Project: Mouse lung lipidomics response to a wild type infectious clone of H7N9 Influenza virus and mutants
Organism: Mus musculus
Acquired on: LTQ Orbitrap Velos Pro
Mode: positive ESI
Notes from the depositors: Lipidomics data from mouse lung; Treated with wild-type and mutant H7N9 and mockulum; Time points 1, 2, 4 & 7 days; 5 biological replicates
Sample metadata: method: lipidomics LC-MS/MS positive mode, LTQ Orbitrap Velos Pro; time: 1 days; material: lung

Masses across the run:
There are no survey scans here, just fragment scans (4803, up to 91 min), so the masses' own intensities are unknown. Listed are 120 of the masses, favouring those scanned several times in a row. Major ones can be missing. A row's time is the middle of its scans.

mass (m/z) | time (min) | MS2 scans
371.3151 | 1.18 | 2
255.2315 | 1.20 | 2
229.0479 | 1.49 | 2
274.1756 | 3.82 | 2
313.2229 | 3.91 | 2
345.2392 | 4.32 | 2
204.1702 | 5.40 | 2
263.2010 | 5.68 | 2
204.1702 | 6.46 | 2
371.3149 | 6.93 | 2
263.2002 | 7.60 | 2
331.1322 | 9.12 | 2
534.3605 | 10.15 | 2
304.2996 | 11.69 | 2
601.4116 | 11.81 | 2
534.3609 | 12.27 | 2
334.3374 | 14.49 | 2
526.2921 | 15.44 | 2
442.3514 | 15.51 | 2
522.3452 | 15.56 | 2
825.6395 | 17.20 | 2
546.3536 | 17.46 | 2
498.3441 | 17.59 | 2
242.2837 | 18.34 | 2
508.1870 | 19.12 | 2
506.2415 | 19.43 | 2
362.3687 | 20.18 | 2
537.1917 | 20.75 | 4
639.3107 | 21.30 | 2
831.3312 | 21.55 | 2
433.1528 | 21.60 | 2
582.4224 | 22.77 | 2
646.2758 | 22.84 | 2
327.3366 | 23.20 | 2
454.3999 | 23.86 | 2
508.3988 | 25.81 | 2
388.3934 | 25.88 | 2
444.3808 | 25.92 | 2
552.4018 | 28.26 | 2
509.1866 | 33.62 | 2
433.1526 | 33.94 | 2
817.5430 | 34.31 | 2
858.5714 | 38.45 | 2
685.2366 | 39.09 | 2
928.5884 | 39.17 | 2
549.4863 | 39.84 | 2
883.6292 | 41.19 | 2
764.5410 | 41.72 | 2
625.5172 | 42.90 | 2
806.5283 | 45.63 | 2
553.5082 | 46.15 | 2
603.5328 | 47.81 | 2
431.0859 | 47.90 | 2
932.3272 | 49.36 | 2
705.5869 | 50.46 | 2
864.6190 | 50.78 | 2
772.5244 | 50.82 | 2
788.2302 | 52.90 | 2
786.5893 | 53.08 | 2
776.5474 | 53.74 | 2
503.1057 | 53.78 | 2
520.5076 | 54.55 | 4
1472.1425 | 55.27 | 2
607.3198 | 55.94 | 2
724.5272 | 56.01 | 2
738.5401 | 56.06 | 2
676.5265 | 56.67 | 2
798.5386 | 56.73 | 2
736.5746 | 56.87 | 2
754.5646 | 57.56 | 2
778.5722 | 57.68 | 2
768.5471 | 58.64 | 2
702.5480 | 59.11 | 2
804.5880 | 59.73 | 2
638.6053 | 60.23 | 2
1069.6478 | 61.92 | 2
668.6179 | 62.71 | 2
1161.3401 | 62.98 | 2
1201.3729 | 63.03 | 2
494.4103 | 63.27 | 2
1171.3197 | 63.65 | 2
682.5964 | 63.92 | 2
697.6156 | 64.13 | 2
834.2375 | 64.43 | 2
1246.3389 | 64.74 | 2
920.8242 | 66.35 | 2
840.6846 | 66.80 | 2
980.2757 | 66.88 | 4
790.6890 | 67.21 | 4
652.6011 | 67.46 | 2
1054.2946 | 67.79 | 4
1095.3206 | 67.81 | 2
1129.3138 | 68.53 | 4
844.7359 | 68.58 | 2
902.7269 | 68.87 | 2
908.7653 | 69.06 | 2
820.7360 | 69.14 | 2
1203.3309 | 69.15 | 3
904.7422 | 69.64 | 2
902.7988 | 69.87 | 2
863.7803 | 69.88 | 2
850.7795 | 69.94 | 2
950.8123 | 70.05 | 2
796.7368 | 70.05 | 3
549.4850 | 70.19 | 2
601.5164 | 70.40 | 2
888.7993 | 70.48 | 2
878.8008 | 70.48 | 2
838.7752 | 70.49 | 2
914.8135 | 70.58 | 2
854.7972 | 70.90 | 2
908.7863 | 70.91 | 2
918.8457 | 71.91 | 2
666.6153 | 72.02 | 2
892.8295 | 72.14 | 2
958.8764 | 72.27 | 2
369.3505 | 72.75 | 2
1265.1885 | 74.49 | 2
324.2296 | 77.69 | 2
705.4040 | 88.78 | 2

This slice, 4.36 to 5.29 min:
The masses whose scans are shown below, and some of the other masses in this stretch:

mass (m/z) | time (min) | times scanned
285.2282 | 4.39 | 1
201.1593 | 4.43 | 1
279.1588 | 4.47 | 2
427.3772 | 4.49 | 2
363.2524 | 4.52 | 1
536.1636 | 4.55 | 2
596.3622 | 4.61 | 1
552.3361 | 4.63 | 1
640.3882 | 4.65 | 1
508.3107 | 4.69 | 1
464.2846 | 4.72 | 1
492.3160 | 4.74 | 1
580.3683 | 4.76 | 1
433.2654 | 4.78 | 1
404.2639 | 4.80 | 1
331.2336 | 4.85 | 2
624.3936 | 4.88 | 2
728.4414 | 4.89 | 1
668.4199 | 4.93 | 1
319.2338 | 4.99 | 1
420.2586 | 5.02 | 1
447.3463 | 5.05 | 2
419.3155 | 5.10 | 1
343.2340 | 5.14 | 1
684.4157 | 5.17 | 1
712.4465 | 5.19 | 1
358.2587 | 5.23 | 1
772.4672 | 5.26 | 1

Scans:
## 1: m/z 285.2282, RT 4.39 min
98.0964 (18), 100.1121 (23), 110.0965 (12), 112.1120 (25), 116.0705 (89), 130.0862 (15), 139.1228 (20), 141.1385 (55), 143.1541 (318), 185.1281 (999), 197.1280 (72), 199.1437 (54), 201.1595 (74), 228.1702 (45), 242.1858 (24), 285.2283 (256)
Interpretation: Tentative formulas, best first: C14H29N4O2+, score 0.68. If right, neutral C14H28N4O2, [M+H]+. Under C14H29N4O2+: fragments: 228.1702 C11H22N3O2+, 201.1595 C10H21N2O2+, 199.1437 C10H19N2O2+, 197.1280 C10H17N2O2+, 185.1281 C9H17N2O2+, 143.1541 C8H19N2+, 141.1385 C8H17N2+, 116.0705 C5H10NO2+.

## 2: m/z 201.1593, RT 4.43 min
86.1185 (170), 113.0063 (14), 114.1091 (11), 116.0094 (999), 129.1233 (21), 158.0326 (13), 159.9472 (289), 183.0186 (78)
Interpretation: C10H21N2O2+; most likely C10H20N2O2 as [M+H]+. No structure assigned. Much of the strong signal is not assigned to this ion.

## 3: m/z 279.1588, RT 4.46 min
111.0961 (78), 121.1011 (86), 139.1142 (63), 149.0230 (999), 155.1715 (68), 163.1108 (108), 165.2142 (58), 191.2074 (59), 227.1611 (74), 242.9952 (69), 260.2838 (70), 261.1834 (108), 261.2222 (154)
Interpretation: C16H23O4+; most likely C16H22O4 as [M+H]+. No structure assigned. Likely class: Benzene and substituted derivatives.
Ranked candidates for C16H22O4 [M+H]+:
  Dibutyl phthalate, CCCCOC(=O)c1ccccc1C(=O)OCCCC: 0.11
  Diisobutyl phthalate, CC(C)COC(=O)c1ccccc1C(=O)OCC(C)C: 0.03
  Octyl hydrogen phthalate, CCCCCCCCOC(=O)c1ccccc1C(=O)O: 0.03
  not listed: 0.83
Annotated peaks:
  163.1108 C11H15O+ loss of C5H8O3
  149.0230 C8H5O3+ loss of C8H18O
  121.1011 C9H13+ loss of C7H10O4

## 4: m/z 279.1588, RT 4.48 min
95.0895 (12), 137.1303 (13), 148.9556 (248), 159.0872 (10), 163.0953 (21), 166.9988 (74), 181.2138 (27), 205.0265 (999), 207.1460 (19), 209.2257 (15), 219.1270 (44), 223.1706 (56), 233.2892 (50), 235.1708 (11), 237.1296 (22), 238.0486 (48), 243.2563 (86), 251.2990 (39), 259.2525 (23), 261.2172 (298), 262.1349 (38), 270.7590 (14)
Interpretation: Composition C16H23O4+; not identified further. This scan alone may not settle the call. Much of the strong signal is not assigned to this ion.

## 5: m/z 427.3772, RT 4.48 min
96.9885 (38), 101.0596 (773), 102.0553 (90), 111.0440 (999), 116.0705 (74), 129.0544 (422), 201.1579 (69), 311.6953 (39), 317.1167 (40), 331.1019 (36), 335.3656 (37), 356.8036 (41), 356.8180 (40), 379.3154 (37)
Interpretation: C26H51O4+; most likely C26H50O4 as [M+H]+. No structure assigned. Likely class: Fatty Acyls.
Ranked candidates for C26H50O4 [M+H]+:
  bis(8-methylnonyl) hexanedioate, CC(C)CCCCCCCOC(=O)CCCCC(=O)OCCCCCCCC(C)C: 0.21
  didecyl hexanedioate, CCCCCCCCCCOC(=O)CCCCC(=O)OCCCCCCCCCC: 0.08
  bis(5-methyl-2-propan-2-ylhexyl) hexanedioate, CC(C)CCC(COC(=O)CCCCC(=O)OCC(CCC(C)C)C(C)C)C(C)C: 0.03
  not listed: 0.68
Annotated peaks:
  129.0544 C6H9O3+
  111.0440 C6H7O2+
  101.0596 C5H9O2+

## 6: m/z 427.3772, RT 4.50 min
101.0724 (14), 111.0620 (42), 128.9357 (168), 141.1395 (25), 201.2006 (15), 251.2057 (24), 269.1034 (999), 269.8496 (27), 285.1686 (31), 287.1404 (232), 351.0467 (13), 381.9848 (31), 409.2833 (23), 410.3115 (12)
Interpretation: Composition C26H51O4+; not identified further. This scan alone may not settle the call. Much of the strong signal is not assigned to this ion.

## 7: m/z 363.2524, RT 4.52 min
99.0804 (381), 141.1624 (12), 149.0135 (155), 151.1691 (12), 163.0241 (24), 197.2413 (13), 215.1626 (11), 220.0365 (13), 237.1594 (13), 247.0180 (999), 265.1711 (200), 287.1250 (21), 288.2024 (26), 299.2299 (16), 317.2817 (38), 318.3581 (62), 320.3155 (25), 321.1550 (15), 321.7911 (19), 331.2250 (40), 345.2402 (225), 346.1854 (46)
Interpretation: Ion formula probably C22H35O4+. Much of the strong signal is not assigned to this ion.

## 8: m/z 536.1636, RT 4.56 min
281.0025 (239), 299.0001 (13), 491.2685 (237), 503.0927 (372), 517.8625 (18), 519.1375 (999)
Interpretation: Reads as siloxane background ion. This scan alone may not settle the call.

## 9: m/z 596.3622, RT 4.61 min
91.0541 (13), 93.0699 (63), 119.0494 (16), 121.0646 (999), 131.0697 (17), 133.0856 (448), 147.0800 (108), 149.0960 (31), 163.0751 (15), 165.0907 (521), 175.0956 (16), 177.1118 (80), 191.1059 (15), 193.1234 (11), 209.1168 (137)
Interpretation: Likely OCCOCCOCCOCCOCCOCCOCCOCCOCCOCCOCCOc1ccccc1 (C28H50O12, [M+NH4]+).
Ranked candidates for C28H50O12 [M+NH4]+:
  OCCOCCOCCOCCOCCOCCOCCOCCOCCOCCOCCOc1ccccc1: 0.74
  not listed: 0.26
Annotated peaks:
  209.1168 C12H17O3+ from *CCOCCOCCOc1ccccc1
  177.1118 C8H17O4+ from *CCOCCOCCOCCO
  165.0907 C10H13O2+ from *CCOCCOc1ccccc1
  147.0800 C10H11O+
  133.0856 C6H13O3+ from *CCOCCOCCO
  121.0646 C8H9O+ from *CCOc1ccccc1
  93.0699 C7H9+

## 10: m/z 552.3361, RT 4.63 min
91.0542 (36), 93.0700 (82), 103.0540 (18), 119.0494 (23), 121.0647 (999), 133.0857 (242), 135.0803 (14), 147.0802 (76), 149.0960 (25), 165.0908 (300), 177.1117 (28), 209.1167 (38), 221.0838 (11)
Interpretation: Likely OCCOCCOCCOCCOCCOCCOCCOCCOCCOCCOc1ccccc1 (C26H46O11, [M+NH4]+). Likely class: Phenol ethers.
Ranked candidates for C26H46O11 [M+NH4]+:
  OCCOCCOCCOCCOCCOCCOCCOCCOCCOCCOc1ccccc1: 0.72
  not listed: 0.28
Annotated peaks:
  165.0908 C10H13O2+ from *CCOCCOc1ccccc1
  147.0802 C10H11O+
  133.0857 C6H13O3+ from *CCOCCOCCO
  121.0647 C8H9O+ from *CCOc1ccccc1
  93.0700 C7H9+

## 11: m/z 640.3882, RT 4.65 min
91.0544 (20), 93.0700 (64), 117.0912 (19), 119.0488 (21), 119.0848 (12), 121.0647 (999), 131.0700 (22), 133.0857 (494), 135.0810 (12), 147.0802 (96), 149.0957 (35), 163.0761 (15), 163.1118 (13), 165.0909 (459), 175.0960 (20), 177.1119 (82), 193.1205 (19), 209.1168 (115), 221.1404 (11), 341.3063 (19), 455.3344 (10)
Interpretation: Likely OCCOCCOCCOCCOCCOCCOCCOCCOCCOCCOCCOCCOc1ccccc1 (C30H54O13, [M+NH4]+). Likely class: Phenol ethers.
Ranked candidates for C30H54O13 [M+NH4]+:
  OCCOCCOCCOCCOCCOCCOCCOCCOCCOCCOCCOCCOc1ccccc1: 0.73
  not listed: 0.27
Annotated peaks:
  209.1168 C12H17O3+ from *CCOCCOCCOc1ccccc1
  177.1119 C8H17O4+ from *CCOCCOCCOCCO
  165.0909 C10H13O2+ from *CCOCCOc1ccccc1
  147.0802 C10H11O+
  133.0857 C6H13O3+ from *CCOCCOCCO
  121.0647 C8H9O+ from *CCOc1ccccc1
  93.0700 C7H9+

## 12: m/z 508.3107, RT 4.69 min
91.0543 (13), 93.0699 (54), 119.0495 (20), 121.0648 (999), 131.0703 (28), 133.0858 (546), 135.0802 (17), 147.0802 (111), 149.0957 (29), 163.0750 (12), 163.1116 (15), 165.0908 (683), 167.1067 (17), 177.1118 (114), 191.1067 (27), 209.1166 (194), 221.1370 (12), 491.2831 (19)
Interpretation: Likely OCCOCCOCCOCCOCCOCCOCCOCCOCCOc1ccccc1 (C24H42O10, [M+NH4]+).
Ranked candidates for C24H42O10 [M+NH4]+:
  OCCOCCOCCOCCOCCOCCOCCOCCOCCOc1ccccc1: 0.74
  not listed: 0.26
Annotated peaks:
  209.1166 C12H17O3+ from *CCOCCOCCOc1ccccc1
  177.1118 C8H17O4+ from *CCOCCOCCOCCO
  165.0908 C10H13O2+ from *CCOCCOc1ccccc1
  147.0802 C10H11O+
  133.0858 C6H13O3+ from *CCOCCOCCO
  121.0648 C8H9O+ from *CCOc1ccccc1
  93.0699 C7H9+

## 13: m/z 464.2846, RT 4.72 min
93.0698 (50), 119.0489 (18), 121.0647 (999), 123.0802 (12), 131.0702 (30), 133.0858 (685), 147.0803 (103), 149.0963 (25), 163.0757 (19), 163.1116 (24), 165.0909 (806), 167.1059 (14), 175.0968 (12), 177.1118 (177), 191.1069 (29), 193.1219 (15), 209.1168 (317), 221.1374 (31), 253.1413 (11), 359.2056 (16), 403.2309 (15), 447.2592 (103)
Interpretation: [M+NH4]+ of C22H38O9; best candidate, uncertain: OCCOCCOCCOCCOCCOCCOCCOCCOc1ccccc1. Likely class: Phenol ethers.
Ranked candidates for C22H38O9 [M+NH4]+:
  OCCOCCOCCOCCOCCOCCOCCOCCOc1ccccc1: 0.65
  not listed: 0.35
Annotated peaks:
  447.2592 C22H39O9+ loss of NH3
  209.1168 C12H17O3+
  177.1118 C8H17O4+
  165.0909 C10H13O2+
  147.0803 C10H11O+
  133.0858 C6H13O3+
  121.0647 C8H9O+
  93.0698 C7H9+

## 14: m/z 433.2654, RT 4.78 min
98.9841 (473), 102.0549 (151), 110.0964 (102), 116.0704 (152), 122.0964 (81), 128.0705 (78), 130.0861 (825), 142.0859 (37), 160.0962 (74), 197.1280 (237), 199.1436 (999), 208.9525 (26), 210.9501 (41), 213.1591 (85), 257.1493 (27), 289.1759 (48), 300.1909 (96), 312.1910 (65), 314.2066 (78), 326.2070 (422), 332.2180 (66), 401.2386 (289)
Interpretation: Fragments with one fitting formula: 130.0861 C6H12NO2+, 128.0705 C6H10NO2+, 122.0964 C8H12N+, 116.0704 C5H10NO2+, 110.0964 C7H12N+, 102.0549 C4H8NO2+.

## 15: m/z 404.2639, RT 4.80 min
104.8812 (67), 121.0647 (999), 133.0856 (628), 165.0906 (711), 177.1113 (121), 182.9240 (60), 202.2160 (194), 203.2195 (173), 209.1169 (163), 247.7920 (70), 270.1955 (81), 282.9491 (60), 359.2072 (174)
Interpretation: Mass differences fit C2H7N to 359.2072. Tentative formulas, best first: C20H38NO7+, score 0.76. Under C20H38NO7+: fragments: 359.2072 C18H31O7+, 209.1169 C12H17O3+, 202.2160 C12H28NO+, 177.1113 C8H17O4+, 165.0906 C10H13O2+, 133.0856 C6H13O3+, 121.0647 C8H9O+.

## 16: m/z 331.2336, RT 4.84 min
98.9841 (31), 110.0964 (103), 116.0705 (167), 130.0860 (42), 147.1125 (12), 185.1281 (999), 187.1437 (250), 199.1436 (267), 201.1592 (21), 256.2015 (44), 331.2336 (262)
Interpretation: Tentative formulas, best first: C15H31N4O4+, score 0.69. If right, neutral C15H30N4O4, [M+H]+. Under C15H31N4O4+: assigned ions: 256.2015 C13H26N3O2+, 199.1436 C10H19N2O2+, 187.1437 C9H19N2O2+, 185.1281 C9H17N2O2+, 130.0860 C6H12NO2+, 116.0705 C5H10NO2+, 110.0964 C7H12N+.

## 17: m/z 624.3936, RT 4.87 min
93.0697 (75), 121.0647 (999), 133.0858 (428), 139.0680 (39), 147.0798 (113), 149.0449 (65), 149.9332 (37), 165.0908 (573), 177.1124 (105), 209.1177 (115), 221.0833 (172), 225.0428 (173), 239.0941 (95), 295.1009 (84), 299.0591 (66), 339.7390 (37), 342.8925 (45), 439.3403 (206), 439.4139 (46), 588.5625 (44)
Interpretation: Tentative formulas, best first: C30H58NO12+, score 0.59; C34H60NO5P2+, score 0.40. Under C30H58NO12+: assigned ions: 439.4139 C28H55O3+, 439.3403 C26H47O5+, 295.1009 C11H19O9+, 209.1177 C12H17O3+, 177.1124 C8H17O4+, 165.0908 C10H13O2+, 149.0449 C5H9O5+, 147.0798 C10H11O+, 133.0858 C6H13O3+, 121.0647 C8H9O+, 93.0697 C7H9+.

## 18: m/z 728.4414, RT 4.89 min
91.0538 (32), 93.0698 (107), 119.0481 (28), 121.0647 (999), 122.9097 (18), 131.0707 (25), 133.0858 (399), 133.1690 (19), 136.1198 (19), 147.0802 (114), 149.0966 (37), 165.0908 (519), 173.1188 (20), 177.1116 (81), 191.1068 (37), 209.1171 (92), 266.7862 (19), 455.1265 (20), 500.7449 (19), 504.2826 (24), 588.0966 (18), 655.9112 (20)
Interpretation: [M+NH4]+ of C34H62O15; best candidate, uncertain: OCCOCCOCCOCCOCCOCCOCCOCCOCCOCCOCCOCCOCCOCCOc1ccccc1.
Ranked candidates for C34H62O15 [M+NH4]+:
  OCCOCCOCCOCCOCCOCCOCCOCCOCCOCCOCCOCCOCCOCCOc1ccccc1: 0.53
  not listed: 0.47
Annotated peaks:
  209.1171 C12H17O3+
  177.1116 C8H17O4+
  165.0908 C10H13O2+
  147.0802 C10H11O+
  133.0858 C6H13O3+
  121.0647 C8H9O+
  93.0698 C7H9+

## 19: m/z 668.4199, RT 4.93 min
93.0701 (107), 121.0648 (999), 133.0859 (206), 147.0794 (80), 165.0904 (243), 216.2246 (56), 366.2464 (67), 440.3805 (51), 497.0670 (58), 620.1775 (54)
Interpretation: Fragments with one fitting formula: 133.0859 C6H13O3+, 121.0648 C8H9O+, 93.0701 C7H9+.

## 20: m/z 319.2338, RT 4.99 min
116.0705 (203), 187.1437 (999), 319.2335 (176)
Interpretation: C14H31N4O4+; most likely C14H30N4O4 as [M+H]+. No structure assigned.
Ranked candidates for C14H30N4O4 [M+H]+:
  COC(=O)NCCCNCCCCNCCCNC(=O)OC (in silico): 0.20
  not listed: 0.80
Annotated peaks:
  319.2335 C14H31N4O4+ (precursor)
  187.1437 C9H19N2O2+ loss of C5H12N2O2
  116.0705 C5H10NO2+

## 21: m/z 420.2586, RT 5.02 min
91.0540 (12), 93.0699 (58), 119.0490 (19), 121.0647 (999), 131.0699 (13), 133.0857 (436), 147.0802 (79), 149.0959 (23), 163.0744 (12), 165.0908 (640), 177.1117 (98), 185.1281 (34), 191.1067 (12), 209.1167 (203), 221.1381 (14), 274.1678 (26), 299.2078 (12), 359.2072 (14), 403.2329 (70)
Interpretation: Likely OCCOCCOCCOCCOCCOCCOCCOc1ccccc1 (C20H34O8, [M+NH4]+). Likely class: Phenol ethers.
Ranked candidates for C20H34O8 [M+NH4]+:
  OCCOCCOCCOCCOCCOCCOCCOc1ccccc1: 0.76
  not listed: 0.24
Annotated peaks:
  403.2329 C20H35O8+ loss of NH3
  209.1167 C12H17O3+ from *CCOCCOCCOc1ccccc1
  177.1117 C8H17O4+ from *CCOCCOCCOCCO
  165.0908 C10H13O2+ from *CCOCCOc1ccccc1
  147.0802 C10H11O+
  133.0857 C6H13O3+ from *CCOCCOCCO
  121.0647 C8H9O+ from *CCOc1ccccc1
  93.0699 C7H9+

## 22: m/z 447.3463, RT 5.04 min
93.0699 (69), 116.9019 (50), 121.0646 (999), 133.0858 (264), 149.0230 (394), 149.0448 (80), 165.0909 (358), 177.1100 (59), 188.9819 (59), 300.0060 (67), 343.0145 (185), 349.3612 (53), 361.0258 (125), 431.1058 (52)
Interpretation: Composition C28H47O4+; not identified further.
Annotated peaks:
  165.0909 C10H13O2+
  149.0230 C8H5O3+
  121.0646 C8H9O+
  93.0699 C7H9+

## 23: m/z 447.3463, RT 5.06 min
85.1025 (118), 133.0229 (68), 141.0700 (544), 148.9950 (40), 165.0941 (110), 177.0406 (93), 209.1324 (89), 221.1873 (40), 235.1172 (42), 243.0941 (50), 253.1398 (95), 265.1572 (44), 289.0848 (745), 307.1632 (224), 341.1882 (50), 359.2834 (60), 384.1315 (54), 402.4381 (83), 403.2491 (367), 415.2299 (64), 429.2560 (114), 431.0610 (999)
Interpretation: Composition C28H47O4+; not identified further. This scan alone may not settle the call. Much of the strong signal is not assigned to this ion.

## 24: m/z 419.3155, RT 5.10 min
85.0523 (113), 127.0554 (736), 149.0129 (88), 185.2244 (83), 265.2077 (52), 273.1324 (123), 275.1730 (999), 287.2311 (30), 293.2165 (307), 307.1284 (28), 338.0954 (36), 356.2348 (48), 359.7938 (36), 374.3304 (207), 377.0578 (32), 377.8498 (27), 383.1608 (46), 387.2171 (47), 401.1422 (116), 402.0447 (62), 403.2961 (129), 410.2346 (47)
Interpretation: Ion formula probably C26H43O4+. This scan alone may not settle the call. Much of the strong signal is not assigned to this ion.

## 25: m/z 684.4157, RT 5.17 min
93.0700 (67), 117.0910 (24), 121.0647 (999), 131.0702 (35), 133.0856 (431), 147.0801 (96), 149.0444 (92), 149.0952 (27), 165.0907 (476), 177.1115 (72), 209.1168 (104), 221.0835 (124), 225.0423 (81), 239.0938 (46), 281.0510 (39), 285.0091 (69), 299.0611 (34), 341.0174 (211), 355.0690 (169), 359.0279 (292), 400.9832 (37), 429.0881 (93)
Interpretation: [M+NH4]+ of C32H58O14; best candidate, uncertain: OCCOCCOCCOCCOCCOCCOCCOCCOCCOCCOCCOCCOCCOc1ccccc1.
Ranked candidates for C32H58O14 [M+NH4]+:
  OCCOCCOCCOCCOCCOCCOCCOCCOCCOCCOCCOCCOCCOc1ccccc1: 0.60
  not listed: 0.40
Annotated peaks:
  285.0091 C7H9O12+
  221.0835 C15H11NO+•
  209.1168 C12H17O3+
  177.1115 C8H17O4+
  165.0907 C10H13O2+
  149.0444 C5H9O5+
  147.0801 C10H11O+
  133.0856 C6H13O3+
  121.0647 C8H9O+
  93.0700 C7H9+

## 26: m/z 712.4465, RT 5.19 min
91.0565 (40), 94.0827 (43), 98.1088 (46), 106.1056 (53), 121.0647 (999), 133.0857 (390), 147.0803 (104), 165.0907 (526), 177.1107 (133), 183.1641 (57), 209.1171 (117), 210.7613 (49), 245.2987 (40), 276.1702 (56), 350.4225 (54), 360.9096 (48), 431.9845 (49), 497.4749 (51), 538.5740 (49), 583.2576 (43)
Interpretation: Fragments with one fitting formula: 133.0857 C6H13O3+, 121.0647 C8H9O+.

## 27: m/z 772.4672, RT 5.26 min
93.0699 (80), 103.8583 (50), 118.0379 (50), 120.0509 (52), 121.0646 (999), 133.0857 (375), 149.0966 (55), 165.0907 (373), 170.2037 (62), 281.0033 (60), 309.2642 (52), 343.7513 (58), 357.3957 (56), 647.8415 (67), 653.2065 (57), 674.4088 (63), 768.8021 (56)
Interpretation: Fragments with one fitting formula: 149.0966 C10H13O+, 133.0857 C6H13O3+, 121.0646 C8H9O+, 93.0699 C7H9+.

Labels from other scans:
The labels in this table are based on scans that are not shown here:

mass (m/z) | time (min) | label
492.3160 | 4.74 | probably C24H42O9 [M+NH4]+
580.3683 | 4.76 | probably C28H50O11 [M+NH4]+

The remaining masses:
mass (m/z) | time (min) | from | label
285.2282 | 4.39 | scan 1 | no label
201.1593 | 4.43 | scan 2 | probably C10H20N2O2 [M+H]+ (the spectrum may be mixed)
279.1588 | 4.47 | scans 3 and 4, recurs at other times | probably C16H22O4 [M+H]+ (perhaps background, or a peak's tail)
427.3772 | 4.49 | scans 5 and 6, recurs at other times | probably C26H50O4 [M+H]+ (perhaps background, or a peak's tail)
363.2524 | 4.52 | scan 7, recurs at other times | tentatively C22H35O4+ (the spectrum may be mixed) (perhaps background, or a peak's tail)
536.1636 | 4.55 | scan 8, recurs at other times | probably a siloxane background ion (perhaps background, or a peak's tail)
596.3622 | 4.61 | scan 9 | likely OCCOCCOCCOCCOCCOCCOCCOCCOCCOCCOCCOc1ccccc1, C28H50O12 [M+NH4]+, usually a lab contaminant
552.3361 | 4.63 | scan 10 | likely OCCOCCOCCOCCOCCOCCOCCOCCOCCOCCOc1ccccc1, C26H46O11 [M+NH4]+, usually a lab contaminant
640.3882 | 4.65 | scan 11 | likely OCCOCCOCCOCCOCCOCCOCCOCCOCCOCCOCCOCCOc1ccccc1, C30H54O13 [M+NH4]+, usually a lab contaminant
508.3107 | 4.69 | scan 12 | likely OCCOCCOCCOCCOCCOCCOCCOCCOCCOc1ccccc1, C24H42O10 [M+NH4]+, usually a lab contaminant
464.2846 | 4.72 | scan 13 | tentatively OCCOCCOCCOCCOCCOCCOCCOCCOc1ccccc1, C22H38O9 [M+NH4]+, usually a lab contaminant
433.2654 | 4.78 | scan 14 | no label
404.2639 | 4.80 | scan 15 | no label
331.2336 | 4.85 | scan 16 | no label
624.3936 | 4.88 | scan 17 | no label
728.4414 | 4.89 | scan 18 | tentatively OCCOCCOCCOCCOCCOCCOCCOCCOCCOCCOCCOCCOCCOCCOc1ccccc1, C34H62O15 [M+NH4]+, usually a lab contaminant
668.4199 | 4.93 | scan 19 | no label
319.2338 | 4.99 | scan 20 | probably C14H30N4O4 [M+H]+
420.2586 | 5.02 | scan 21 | likely OCCOCCOCCOCCOCCOCCOCCOc1ccccc1, C20H34O8 [M+NH4]+, usually a lab contaminant
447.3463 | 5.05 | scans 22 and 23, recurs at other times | C28H47O4+ (perhaps background, or a peak's tail)
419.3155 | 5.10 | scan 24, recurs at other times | tentatively C26H43O4+ (the spectrum may be mixed) (perhaps background, or a peak's tail)
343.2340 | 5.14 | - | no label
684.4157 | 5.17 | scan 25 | tentatively OCCOCCOCCOCCOCCOCCOCCOCCOCCOCCOCCOCCOCCOc1ccccc1, C32H58O14 [M+NH4]+, usually a lab contaminant
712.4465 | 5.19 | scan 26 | no label
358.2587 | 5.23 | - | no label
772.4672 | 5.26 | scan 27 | no label